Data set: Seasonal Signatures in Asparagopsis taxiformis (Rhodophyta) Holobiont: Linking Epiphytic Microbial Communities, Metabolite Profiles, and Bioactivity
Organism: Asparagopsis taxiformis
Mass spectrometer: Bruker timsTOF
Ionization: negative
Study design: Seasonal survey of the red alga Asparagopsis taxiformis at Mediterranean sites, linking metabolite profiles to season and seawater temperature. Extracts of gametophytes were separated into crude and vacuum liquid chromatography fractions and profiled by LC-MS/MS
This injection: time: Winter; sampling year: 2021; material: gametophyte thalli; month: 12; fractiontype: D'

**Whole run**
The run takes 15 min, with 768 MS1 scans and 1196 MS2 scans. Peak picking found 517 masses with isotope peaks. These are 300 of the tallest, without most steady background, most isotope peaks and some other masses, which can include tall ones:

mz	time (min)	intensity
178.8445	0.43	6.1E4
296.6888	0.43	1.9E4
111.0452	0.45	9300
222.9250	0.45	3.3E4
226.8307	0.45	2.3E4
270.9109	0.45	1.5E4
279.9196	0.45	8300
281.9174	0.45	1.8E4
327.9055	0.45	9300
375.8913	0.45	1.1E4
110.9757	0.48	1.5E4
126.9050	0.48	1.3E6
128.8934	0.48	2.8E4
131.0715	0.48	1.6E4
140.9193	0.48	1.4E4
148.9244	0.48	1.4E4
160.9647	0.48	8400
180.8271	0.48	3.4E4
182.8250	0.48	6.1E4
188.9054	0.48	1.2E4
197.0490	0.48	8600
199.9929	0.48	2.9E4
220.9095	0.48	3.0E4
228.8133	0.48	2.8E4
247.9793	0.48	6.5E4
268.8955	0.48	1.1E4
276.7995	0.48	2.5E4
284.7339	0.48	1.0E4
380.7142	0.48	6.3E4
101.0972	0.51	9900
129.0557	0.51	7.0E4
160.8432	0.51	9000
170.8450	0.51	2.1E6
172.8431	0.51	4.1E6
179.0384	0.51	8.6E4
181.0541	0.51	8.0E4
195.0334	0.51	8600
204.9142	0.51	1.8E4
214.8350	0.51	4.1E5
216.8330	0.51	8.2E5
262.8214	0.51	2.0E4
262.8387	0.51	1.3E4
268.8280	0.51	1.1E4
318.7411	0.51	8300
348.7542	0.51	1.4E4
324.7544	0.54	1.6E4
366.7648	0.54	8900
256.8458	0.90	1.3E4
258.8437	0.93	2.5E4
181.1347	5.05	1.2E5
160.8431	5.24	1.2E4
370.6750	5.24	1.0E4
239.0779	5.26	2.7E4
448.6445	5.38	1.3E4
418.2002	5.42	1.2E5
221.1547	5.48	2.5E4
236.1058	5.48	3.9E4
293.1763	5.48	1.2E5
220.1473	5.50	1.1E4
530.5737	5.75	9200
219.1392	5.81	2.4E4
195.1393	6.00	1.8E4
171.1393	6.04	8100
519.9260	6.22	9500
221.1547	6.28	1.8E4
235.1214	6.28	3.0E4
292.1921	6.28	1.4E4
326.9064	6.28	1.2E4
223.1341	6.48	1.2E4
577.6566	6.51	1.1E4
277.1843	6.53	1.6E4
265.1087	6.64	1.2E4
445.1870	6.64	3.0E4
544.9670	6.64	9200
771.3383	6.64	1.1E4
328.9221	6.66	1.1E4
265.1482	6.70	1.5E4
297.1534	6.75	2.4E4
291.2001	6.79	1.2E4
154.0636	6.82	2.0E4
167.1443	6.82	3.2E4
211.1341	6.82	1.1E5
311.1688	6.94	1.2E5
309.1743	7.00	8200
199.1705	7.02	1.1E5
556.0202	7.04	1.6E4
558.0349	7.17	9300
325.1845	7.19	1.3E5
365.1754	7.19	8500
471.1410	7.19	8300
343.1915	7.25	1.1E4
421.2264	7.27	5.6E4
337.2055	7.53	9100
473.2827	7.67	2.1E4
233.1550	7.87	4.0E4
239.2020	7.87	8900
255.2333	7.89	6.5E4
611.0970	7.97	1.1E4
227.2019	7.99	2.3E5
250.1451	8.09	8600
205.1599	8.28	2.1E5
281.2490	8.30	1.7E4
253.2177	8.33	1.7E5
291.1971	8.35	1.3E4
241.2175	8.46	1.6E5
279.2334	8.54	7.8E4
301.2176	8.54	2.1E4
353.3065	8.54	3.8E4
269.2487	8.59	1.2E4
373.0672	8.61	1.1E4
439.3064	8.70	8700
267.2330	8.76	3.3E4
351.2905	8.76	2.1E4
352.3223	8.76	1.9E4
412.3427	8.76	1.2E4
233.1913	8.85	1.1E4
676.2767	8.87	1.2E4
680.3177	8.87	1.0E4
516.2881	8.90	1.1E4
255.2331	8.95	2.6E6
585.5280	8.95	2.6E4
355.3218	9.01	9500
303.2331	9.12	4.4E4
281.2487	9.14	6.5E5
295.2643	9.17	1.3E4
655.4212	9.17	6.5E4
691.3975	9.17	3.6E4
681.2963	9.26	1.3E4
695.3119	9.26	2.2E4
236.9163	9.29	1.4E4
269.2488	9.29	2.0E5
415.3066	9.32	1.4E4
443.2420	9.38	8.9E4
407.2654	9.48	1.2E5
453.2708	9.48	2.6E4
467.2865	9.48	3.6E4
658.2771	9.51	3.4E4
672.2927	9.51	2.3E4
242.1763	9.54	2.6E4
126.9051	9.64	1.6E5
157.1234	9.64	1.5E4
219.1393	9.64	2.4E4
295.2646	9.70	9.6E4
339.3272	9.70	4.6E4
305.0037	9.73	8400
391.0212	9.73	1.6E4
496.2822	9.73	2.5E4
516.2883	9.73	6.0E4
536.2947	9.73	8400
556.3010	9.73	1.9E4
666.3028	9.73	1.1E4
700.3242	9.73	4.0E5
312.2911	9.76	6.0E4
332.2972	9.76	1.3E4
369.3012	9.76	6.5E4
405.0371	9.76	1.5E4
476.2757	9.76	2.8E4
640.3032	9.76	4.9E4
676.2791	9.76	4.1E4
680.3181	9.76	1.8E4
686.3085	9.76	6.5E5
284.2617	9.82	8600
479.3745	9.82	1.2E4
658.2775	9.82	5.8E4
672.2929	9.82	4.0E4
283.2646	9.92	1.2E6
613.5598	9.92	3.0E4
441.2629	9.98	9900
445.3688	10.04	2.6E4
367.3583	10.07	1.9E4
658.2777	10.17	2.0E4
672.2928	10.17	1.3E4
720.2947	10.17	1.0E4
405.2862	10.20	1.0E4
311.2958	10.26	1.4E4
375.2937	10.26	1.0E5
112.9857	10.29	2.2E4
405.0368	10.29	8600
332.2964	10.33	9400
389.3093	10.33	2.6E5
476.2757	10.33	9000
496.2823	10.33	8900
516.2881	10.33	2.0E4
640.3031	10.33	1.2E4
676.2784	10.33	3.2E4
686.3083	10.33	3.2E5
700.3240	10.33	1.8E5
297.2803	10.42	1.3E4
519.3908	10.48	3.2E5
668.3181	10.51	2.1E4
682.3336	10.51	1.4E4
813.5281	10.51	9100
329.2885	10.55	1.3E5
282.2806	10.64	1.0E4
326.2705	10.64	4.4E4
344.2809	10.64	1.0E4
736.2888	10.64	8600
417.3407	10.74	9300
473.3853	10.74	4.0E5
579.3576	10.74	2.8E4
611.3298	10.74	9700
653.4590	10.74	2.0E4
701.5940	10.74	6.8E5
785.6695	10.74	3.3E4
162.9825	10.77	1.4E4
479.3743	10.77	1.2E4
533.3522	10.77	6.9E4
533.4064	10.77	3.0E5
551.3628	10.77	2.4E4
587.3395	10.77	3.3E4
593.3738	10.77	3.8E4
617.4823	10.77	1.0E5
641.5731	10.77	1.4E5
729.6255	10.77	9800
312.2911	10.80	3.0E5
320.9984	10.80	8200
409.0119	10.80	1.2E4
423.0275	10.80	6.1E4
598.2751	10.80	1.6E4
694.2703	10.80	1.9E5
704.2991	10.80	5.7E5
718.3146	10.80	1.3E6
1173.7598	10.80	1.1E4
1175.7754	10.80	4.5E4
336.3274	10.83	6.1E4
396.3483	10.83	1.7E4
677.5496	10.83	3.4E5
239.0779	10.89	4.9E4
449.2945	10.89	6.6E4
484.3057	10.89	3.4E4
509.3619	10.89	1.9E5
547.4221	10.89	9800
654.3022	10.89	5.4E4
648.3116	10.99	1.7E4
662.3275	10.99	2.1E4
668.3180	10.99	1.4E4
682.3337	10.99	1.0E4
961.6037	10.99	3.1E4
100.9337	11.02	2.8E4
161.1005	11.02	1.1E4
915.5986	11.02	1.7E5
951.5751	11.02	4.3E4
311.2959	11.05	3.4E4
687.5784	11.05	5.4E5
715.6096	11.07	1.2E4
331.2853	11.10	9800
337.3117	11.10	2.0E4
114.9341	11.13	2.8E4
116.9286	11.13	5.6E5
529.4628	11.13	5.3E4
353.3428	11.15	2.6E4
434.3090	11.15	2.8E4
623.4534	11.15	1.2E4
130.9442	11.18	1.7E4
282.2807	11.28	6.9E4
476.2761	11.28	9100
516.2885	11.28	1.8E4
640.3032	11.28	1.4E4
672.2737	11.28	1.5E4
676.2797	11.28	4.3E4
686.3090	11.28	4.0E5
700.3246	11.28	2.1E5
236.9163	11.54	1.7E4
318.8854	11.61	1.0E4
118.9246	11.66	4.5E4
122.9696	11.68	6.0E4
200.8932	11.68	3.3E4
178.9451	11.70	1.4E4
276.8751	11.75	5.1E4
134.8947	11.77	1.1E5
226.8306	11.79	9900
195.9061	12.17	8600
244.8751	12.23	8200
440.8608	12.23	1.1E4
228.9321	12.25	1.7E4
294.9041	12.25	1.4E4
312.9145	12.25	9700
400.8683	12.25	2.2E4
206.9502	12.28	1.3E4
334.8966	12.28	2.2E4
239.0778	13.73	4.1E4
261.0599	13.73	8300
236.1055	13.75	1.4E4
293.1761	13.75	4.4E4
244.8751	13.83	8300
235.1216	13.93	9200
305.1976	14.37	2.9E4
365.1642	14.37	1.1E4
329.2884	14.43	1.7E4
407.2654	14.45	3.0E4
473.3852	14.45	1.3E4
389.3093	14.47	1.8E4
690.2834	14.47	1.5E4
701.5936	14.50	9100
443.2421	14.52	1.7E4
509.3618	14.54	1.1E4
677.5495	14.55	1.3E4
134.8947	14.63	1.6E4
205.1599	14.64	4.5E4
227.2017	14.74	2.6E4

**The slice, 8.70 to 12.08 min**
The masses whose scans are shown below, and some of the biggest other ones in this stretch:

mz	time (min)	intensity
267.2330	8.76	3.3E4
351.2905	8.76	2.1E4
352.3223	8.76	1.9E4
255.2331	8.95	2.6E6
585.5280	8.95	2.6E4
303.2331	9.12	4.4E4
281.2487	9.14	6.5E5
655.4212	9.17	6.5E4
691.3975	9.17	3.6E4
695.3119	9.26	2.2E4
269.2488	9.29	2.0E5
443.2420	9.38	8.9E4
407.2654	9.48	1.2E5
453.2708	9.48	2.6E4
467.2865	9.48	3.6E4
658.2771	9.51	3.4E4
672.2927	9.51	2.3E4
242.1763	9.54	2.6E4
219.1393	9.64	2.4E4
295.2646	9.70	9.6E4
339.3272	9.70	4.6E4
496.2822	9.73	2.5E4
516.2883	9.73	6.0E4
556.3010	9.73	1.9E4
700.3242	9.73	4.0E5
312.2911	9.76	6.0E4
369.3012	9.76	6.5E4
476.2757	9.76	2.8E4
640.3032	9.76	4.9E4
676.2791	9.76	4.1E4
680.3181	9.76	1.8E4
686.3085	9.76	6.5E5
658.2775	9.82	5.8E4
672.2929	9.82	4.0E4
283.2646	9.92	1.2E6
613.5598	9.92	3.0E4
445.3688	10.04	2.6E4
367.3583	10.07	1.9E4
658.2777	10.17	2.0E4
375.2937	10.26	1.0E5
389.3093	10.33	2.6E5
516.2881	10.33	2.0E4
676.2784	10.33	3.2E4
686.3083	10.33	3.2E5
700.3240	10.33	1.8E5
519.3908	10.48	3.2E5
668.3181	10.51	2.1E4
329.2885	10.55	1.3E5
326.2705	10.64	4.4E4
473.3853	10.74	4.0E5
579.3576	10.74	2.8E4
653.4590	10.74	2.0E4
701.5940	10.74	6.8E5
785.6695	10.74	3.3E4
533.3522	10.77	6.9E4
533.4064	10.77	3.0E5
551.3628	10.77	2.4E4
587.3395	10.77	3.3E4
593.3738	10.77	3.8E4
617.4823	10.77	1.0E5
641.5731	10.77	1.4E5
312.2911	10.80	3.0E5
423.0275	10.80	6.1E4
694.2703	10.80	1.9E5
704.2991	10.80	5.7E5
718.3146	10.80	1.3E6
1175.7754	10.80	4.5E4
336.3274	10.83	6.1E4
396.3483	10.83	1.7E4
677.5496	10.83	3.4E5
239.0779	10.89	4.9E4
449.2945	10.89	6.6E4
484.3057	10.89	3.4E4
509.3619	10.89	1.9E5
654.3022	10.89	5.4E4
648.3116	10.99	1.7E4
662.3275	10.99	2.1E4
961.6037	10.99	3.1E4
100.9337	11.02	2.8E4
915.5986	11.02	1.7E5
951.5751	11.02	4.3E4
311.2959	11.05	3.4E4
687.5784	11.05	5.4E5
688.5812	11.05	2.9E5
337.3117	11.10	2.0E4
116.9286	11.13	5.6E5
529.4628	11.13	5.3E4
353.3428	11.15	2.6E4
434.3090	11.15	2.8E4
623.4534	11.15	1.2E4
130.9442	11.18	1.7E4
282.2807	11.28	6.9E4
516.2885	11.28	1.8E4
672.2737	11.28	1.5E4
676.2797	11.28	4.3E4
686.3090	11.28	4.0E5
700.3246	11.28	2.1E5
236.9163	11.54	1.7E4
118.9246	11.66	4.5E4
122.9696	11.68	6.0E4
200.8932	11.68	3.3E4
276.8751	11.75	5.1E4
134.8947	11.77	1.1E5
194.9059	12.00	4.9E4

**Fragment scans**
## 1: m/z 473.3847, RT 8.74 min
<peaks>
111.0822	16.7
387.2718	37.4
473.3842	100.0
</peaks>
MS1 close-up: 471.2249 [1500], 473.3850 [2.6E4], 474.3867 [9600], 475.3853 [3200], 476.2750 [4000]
Ion formula probably C27H53O6-. This ion alone may not settle the call.

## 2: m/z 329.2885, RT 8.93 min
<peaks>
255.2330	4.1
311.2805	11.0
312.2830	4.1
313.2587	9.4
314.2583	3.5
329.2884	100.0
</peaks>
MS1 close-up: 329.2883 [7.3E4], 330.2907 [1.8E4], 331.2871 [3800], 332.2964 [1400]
Ion formula probably C20H41OS-. A better scan would help confirm this.

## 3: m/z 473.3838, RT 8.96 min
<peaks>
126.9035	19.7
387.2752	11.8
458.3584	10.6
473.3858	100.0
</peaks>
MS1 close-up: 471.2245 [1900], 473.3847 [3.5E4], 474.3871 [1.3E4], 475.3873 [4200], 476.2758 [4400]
Ion formula probably C27H53O6-. This ion alone may not settle the call.

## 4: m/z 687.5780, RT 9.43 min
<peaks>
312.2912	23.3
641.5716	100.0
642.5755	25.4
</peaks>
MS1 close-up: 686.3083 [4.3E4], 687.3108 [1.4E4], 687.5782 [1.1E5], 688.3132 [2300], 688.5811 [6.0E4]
Reads as inorganic or metal-containing ion.

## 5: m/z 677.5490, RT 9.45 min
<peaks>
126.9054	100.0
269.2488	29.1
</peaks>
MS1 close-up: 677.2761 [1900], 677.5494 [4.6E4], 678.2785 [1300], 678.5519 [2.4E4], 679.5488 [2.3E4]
Reads as inorganic or metal-containing ion. A better scan would help confirm this.

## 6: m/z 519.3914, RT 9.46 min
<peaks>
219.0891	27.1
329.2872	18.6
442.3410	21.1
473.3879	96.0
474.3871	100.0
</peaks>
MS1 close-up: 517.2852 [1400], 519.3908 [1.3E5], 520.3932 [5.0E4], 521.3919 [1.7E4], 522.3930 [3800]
Ion formula probably C28H55O8-. A better scan would help confirm this. Much of the strong signal is not assigned to this ion.

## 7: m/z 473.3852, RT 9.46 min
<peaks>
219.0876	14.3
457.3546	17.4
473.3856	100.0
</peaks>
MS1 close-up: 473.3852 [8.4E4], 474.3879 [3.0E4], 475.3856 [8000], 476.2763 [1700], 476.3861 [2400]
Ion formula probably C27H53O6-. This ion alone may not settle the call.
Assigned peaks: m/z 473.3856 C27H53O6- (precursor); m/z 457.3546 C26H49O6-; m/z 219.0876 C9H15O6-

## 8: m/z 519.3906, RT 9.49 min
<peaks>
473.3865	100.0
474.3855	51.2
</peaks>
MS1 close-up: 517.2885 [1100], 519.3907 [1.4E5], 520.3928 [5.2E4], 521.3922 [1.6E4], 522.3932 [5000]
Ion formula probably C28H55O8-.
Assigned peaks: m/z 473.3865 C27H53O6-

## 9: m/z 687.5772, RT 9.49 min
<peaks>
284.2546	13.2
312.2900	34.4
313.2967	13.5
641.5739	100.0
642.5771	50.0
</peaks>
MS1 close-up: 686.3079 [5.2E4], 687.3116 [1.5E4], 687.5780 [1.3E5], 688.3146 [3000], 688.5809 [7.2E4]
Ion formula probably C40H79O8-. A better scan would help confirm this.

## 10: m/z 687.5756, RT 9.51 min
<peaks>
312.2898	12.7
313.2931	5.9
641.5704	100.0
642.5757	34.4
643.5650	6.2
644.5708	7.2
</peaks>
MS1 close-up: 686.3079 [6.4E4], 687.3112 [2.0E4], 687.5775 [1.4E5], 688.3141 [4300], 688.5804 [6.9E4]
Reads as inorganic or metal-containing ion.

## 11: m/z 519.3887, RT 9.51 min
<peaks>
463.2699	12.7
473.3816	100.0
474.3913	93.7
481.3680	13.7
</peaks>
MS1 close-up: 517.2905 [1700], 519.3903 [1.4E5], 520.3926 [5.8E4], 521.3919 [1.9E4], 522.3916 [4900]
The ion is C28H55O8-. A better scan would help confirm this.

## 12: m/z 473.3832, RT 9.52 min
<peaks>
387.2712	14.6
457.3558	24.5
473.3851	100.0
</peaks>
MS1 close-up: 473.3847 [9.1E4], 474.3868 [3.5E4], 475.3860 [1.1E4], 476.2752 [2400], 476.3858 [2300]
Ion formula probably C27H53O6-. This ion alone may not settle the call.

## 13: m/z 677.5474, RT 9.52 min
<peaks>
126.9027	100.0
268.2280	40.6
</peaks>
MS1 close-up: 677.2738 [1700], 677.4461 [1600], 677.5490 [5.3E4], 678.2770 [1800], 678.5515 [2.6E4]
Reads as inorganic or metal-containing ion. A better scan would help confirm this.

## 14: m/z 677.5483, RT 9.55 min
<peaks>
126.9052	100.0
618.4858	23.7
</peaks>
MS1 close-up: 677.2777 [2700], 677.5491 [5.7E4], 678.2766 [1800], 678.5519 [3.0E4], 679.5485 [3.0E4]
Reads as inorganic or metal-containing ion. A better scan would help confirm this.

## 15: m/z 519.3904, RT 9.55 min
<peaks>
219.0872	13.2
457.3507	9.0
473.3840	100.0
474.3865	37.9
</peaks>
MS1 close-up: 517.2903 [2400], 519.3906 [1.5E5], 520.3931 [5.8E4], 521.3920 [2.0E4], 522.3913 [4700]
Ion formula probably C28H55O8-.
Assigned peaks: m/z 473.3840 C27H53O6-; m/z 219.0872 C9H15O6-

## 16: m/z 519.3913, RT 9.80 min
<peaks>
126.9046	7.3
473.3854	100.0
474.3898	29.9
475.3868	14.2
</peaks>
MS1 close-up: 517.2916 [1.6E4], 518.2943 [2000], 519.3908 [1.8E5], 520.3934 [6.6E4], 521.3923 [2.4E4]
The ion is C28H55O8-. A better scan would help confirm this.
Assigned peaks: m/z 473.3854 C27H53O6-

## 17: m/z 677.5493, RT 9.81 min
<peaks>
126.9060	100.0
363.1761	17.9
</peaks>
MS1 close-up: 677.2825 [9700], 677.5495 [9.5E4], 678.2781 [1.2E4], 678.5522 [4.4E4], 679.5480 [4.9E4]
Reads as inorganic or metal-containing ion. A better scan would help confirm this.

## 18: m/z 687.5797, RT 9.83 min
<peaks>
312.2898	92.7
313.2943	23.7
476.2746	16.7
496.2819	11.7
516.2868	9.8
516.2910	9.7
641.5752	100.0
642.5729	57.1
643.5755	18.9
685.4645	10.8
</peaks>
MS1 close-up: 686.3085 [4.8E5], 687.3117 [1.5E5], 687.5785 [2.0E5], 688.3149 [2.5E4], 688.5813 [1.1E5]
Ion formula probably C40H79O8-. A better scan would help confirm this. Much of the strong signal is not assigned to this ion.

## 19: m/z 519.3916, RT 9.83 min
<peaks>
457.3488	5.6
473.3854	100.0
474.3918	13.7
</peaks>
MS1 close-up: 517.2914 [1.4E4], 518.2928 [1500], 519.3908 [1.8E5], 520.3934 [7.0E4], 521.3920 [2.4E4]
Ion formula probably C28H55O8-.
Assigned peaks: m/z 473.3854 C27H53O6-

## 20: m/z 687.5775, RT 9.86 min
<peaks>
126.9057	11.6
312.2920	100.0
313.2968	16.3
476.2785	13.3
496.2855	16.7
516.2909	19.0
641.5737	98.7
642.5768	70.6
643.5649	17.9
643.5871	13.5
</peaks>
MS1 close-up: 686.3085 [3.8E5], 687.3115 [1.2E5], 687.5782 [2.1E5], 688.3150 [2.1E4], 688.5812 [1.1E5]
Ion formula probably C40H79O8-. A better scan would help confirm this. Much of the strong signal is not assigned to this ion.

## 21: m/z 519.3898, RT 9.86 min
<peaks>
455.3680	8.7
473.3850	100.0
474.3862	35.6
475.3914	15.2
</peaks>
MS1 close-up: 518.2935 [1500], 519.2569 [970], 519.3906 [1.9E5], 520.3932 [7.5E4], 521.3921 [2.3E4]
The ion is C28H55O8-. A better scan would help confirm this.
Assigned peaks: m/z 473.3850 C27H53O6-

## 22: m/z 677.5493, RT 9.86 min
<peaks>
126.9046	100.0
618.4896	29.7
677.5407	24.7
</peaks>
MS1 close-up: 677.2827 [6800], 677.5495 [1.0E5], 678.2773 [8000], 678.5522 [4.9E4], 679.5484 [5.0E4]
Reads as inorganic or metal-containing ion. A better scan would help confirm this.

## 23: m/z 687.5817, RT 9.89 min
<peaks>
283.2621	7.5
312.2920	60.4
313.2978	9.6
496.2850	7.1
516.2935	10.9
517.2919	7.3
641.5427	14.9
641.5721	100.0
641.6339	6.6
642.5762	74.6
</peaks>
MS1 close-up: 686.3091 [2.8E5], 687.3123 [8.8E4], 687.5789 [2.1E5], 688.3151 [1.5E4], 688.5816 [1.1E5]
Reads as inorganic or metal-containing ion. A better scan would help confirm this.

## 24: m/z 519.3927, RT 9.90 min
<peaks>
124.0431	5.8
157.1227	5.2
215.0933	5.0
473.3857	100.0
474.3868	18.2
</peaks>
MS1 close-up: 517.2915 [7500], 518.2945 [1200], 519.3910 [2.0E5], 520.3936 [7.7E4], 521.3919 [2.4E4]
The ion is C28H55O8-. A better scan would help confirm this.
Assigned peaks: m/z 473.3857 C27H53O6-; m/z 215.0933 C10H15O5-; m/z 157.1227 C9H17O2-

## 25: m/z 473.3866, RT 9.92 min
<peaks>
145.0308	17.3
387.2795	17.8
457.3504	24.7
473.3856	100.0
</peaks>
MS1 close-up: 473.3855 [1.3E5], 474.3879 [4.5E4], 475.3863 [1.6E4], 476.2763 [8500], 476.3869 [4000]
Ion formula probably C27H53O6-. This ion alone may not settle the call.

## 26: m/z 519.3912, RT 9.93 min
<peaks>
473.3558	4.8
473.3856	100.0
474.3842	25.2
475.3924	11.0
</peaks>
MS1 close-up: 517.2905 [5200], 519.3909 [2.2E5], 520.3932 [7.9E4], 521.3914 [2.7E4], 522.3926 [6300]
Ion formula probably C28H55O8-. A better scan would help confirm this.
Assigned peaks: m/z 473.3856 C27H53O6-

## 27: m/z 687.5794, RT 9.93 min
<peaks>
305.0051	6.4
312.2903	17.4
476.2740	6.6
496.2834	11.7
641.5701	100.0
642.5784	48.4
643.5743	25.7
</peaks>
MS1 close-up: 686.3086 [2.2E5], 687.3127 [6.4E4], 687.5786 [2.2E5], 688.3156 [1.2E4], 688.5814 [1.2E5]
Reads as inorganic or metal-containing ion.

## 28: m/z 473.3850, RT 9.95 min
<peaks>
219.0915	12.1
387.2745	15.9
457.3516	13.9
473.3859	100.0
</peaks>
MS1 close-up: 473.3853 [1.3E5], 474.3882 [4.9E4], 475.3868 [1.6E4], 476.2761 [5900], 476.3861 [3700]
Ion formula probably C27H53O6-. This ion alone may not settle the call.

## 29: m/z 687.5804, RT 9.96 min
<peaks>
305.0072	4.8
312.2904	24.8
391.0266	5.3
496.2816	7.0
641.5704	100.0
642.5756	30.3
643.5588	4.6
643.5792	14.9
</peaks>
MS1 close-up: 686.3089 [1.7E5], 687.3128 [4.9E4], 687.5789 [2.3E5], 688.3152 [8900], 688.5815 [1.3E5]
Reads as inorganic or metal-containing ion.

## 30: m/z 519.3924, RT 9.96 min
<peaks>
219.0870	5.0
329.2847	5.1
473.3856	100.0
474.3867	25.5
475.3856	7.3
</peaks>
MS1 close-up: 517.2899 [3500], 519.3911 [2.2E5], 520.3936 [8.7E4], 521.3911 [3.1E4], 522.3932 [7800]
Ion formula probably C28H55O8-.
Assigned peaks: m/z 473.3856 C27H53O6-; m/z 219.0870 C9H15O6-

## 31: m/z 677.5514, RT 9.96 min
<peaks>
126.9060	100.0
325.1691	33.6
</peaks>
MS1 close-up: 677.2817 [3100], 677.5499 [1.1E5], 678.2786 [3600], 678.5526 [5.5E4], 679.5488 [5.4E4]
Reads as inorganic or metal-containing ion. A better scan would help confirm this.

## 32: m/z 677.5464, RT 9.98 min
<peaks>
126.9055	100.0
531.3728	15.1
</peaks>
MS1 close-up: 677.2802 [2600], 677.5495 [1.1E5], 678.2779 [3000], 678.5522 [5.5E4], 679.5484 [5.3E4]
Reads as inorganic or metal-containing ion. A better scan would help confirm this.

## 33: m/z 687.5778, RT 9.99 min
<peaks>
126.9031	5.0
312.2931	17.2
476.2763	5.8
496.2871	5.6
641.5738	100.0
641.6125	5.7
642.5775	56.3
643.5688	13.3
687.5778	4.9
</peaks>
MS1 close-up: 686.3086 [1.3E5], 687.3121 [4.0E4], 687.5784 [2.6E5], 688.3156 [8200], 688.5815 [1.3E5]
Reads as inorganic or metal-containing ion.

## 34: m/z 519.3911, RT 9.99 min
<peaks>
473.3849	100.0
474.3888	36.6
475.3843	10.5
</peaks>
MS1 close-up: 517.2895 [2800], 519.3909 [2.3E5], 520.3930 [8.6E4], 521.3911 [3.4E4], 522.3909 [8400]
Ion formula probably C28H55O8-.
Assigned peaks: m/z 473.3849 C27H53O6-

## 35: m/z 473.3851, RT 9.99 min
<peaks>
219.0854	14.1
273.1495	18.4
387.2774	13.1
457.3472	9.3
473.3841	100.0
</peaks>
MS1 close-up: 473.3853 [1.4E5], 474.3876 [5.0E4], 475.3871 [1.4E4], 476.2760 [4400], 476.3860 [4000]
Ion formula probably C27H53O6-. This ion alone may not settle the call.

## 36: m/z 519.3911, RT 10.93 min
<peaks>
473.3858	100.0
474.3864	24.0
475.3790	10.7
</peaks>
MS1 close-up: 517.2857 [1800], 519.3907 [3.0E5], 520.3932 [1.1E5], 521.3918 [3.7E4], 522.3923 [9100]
Ion formula probably C28H55O8-.
Assigned peaks: m/z 473.3858 C27H53O6-

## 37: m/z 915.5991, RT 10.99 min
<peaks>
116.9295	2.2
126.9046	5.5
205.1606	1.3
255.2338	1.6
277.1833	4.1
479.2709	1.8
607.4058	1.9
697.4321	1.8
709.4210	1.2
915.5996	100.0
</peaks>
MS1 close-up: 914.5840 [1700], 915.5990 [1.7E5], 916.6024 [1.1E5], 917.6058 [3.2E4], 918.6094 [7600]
Ion formula probably C56H83O10-. A better scan would help confirm this.

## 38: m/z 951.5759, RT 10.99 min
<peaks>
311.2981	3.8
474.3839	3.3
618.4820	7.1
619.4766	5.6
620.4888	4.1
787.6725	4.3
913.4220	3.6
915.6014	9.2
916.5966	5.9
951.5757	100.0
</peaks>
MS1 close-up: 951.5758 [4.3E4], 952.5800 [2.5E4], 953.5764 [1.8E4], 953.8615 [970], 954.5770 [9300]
Elutes with scan 37, and together they fit one molecule, C56H84O10, as [M-H]- there and [M+Cl]- here. [M+Cl]- of C56H84O10; best candidate, uncertain: CC(C)(C)c1cc(CCC(=O)OCC(CO)(COC(=O)CCc2cc(C(C)(C)C)c(O)c(C(C)(C)C)c2)COC(=O)CCc2cc(C(C)(C)C)c(O)c(C(C)(C)C)c2)cc(C(C)(C)C)c1O. This ion alone may not settle the call.
Assigned peaks: m/z 951.5757 C56H84ClO10- (precursor); m/z 915.6014 C56H83O10-; m/z 618.4820 C45H62O-•

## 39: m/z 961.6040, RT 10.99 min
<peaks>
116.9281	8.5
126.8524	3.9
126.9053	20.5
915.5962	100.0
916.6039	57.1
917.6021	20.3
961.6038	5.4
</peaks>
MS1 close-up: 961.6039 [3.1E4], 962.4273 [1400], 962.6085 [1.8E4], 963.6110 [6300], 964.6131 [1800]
Comes out with scan 38, and together they fit one molecule, C56H84O10, as [M+Cl]- there and [M+HCOO]- here. From this scan alone: Ion formula probably C50H90O15P-.
Assigned peaks: m/z 961.6038 C50H90O15P- (precursor); m/z 916.6039 C49H89O13P-•; m/z 915.5962 C49H88O13P-

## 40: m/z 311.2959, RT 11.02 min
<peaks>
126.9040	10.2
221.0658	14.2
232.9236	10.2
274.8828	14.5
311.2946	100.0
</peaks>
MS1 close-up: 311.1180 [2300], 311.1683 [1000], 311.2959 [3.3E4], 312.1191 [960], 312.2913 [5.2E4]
The ion is C20H39O2-. A better scan would help confirm this.

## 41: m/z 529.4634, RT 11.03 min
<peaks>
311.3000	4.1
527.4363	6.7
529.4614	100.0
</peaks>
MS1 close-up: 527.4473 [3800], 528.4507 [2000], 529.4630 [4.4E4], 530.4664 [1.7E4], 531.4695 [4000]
Ion formula probably C35H61O3-. A better scan would help confirm this.

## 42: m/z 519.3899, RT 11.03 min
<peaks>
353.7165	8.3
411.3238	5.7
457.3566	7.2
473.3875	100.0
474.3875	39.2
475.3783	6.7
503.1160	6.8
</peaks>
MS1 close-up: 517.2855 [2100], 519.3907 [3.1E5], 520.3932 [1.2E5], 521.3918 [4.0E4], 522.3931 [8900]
Ion formula probably C28H55O8-. A better scan would help confirm this.

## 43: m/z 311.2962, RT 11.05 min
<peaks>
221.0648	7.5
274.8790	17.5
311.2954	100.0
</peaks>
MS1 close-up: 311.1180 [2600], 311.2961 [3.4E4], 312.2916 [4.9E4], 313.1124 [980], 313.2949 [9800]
The ion is C20H39O2-. A better scan would help confirm this.

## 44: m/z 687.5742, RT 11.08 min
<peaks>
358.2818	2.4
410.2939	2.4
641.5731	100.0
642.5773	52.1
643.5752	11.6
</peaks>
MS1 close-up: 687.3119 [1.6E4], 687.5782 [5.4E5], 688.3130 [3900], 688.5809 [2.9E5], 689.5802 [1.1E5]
Reads as inorganic or metal-containing ion.

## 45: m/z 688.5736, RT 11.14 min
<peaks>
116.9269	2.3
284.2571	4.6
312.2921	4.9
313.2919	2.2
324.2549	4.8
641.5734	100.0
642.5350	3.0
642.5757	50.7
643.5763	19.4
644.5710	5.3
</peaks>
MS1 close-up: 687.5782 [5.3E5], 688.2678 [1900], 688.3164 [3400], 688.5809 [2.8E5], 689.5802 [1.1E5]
Reads as inorganic or metal-containing ion.

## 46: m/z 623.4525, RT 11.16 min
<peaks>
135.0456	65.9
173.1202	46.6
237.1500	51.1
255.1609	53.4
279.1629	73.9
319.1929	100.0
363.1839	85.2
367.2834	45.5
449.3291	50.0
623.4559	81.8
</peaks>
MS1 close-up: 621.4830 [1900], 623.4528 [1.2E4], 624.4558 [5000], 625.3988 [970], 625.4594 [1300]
Ion formula probably C36H63O8-. A better scan would help confirm this.

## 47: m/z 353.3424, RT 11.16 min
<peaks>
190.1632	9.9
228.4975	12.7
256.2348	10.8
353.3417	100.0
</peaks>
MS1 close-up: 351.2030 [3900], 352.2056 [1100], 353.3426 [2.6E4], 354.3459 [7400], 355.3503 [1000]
Ion formula probably C23H45O2-. A better scan would help confirm this.

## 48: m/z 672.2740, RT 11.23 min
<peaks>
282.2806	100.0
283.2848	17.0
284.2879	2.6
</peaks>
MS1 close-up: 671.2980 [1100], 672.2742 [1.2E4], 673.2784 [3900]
No annotation.

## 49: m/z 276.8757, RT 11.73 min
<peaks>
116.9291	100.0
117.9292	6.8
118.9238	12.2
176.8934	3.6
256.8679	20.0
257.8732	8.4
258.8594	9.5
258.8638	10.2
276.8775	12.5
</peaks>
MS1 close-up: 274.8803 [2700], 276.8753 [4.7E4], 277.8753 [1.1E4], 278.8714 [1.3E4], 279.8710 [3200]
Reads as inorganic or metal-containing ion.

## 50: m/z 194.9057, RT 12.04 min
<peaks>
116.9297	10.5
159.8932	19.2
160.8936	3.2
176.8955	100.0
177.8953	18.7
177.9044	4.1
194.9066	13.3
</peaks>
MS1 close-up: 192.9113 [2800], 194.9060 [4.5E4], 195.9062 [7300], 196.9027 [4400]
Reads as inorganic or metal-containing ion.

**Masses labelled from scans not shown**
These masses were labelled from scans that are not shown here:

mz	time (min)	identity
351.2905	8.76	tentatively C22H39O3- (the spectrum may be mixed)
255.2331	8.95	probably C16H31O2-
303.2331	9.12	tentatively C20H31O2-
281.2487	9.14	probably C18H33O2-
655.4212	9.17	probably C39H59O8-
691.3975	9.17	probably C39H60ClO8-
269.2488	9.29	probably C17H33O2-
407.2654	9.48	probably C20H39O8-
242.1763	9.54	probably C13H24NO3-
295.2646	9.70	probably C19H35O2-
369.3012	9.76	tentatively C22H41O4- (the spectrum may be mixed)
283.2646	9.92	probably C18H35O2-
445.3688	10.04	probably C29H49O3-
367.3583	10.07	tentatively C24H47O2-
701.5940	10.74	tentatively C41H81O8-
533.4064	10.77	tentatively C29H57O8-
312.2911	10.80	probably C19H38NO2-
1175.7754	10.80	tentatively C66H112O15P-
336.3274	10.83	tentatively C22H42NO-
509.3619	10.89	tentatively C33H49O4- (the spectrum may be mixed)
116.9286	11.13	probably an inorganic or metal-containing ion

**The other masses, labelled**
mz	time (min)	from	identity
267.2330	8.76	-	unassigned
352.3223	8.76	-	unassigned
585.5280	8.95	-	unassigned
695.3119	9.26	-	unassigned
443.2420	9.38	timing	probably [M+Cl]- of the molecule that gives 407.2654 (C20H40O8)
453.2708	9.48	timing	probably [M+HCOO]- of the molecule that gives 407.2654 (C20H40O8)
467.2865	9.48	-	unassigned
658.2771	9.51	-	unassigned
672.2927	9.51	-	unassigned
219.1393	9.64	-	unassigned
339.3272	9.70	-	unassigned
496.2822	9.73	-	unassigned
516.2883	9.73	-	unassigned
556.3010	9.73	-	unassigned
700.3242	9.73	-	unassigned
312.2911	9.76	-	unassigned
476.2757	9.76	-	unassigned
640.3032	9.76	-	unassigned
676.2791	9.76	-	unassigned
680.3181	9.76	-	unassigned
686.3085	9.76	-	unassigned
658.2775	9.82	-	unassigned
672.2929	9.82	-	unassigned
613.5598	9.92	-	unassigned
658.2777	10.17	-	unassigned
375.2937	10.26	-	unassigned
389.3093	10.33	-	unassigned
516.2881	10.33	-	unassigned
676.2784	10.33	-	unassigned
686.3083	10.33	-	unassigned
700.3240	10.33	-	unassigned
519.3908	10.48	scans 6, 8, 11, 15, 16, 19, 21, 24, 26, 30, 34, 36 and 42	tentatively C28H55O8- (the spectrum may be mixed)
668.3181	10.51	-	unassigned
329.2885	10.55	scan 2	tentatively C20H41OS-
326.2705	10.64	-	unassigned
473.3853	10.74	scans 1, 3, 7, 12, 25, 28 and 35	tentatively C27H53O6-
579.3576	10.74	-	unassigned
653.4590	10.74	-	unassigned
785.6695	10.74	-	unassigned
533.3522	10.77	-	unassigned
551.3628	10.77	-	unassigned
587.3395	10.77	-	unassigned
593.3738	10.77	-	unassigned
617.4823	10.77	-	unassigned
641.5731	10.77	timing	probably [M-H]- of the molecule that gives 701.5940 (tentatively C39H78O6)
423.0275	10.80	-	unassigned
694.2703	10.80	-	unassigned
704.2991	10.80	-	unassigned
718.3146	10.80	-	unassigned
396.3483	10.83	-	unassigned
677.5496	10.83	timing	probably [M+Cl]- of the molecule that gives 701.5940 (tentatively C39H78O6)
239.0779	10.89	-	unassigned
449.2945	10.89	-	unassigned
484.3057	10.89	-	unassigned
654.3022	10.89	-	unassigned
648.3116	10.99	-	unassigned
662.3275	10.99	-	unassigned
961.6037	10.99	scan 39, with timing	tentatively C50H90O15P-, though it may just be [M+HCOO]- of the molecule that gives 951.5751 (C56H84O10), usually a lab contaminant
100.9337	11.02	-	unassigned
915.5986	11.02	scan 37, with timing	probably [M-H]- of the molecule that gives 951.5751 (C56H84O10), usually a lab contaminant
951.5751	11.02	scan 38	tentatively CC(C)(C)c1cc(CCC(=O)OCC(CO)(COC(=O)CCc2cc(C(C)(C)C)c(O)c(C(C)(C)C)c2)COC(=O)CCc2cc(C(C)(C)C)c(O)c(C(C)(C)C)c2)cc(C(C)(C)C)c1O, C56H84O10 [M+Cl]-, usually a lab contaminant
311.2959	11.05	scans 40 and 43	probably C20H39O2-
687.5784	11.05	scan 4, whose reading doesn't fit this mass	unassigned
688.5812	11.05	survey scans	probably an isotope peak of 687.5784
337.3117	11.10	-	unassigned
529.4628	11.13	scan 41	tentatively C35H61O3-
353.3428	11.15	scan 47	tentatively C23H45O2-
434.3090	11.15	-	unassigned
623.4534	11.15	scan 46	tentatively C36H63O8-
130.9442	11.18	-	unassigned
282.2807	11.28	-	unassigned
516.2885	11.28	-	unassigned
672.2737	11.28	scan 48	unassigned
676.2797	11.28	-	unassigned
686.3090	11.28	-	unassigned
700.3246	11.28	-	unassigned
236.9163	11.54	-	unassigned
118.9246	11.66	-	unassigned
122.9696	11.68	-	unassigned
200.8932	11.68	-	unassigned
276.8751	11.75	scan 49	probably an inorganic or metal-containing ion
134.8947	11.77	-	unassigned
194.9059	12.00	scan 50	probably an inorganic or metal-containing ion

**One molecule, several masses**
- At 9.48 min, 3 masses probably come from one molecule, C20H40O8: 407.2654 [M-H]-, 453.2708 [M+HCOO]- and 443.2420 [M+Cl]-.
- At 10.74 min, 3 masses probably come from one molecule, C39H78O6: 701.5940 [M+CH3COO]-, 641.5731 [M-H]- and 677.5496 [M+Cl]-.
- At 11.02 min, 2 masses probably come from one molecule, tentatively CC(C)(C)c1cc(CCC(=O)OCC(CO)(COC(=O)CCc2cc(C(C)(C)C)c(O)c(C(C)(C)C)c2)COC(=O)CCc2cc(C(C)(C)C)c(O)c(C(C)(C)C)c2)cc(C(C)(C)C)c1O (C56H84O10), usually a lab contaminant: 951.5751 [M+Cl]- and 915.5986 [M-H]-.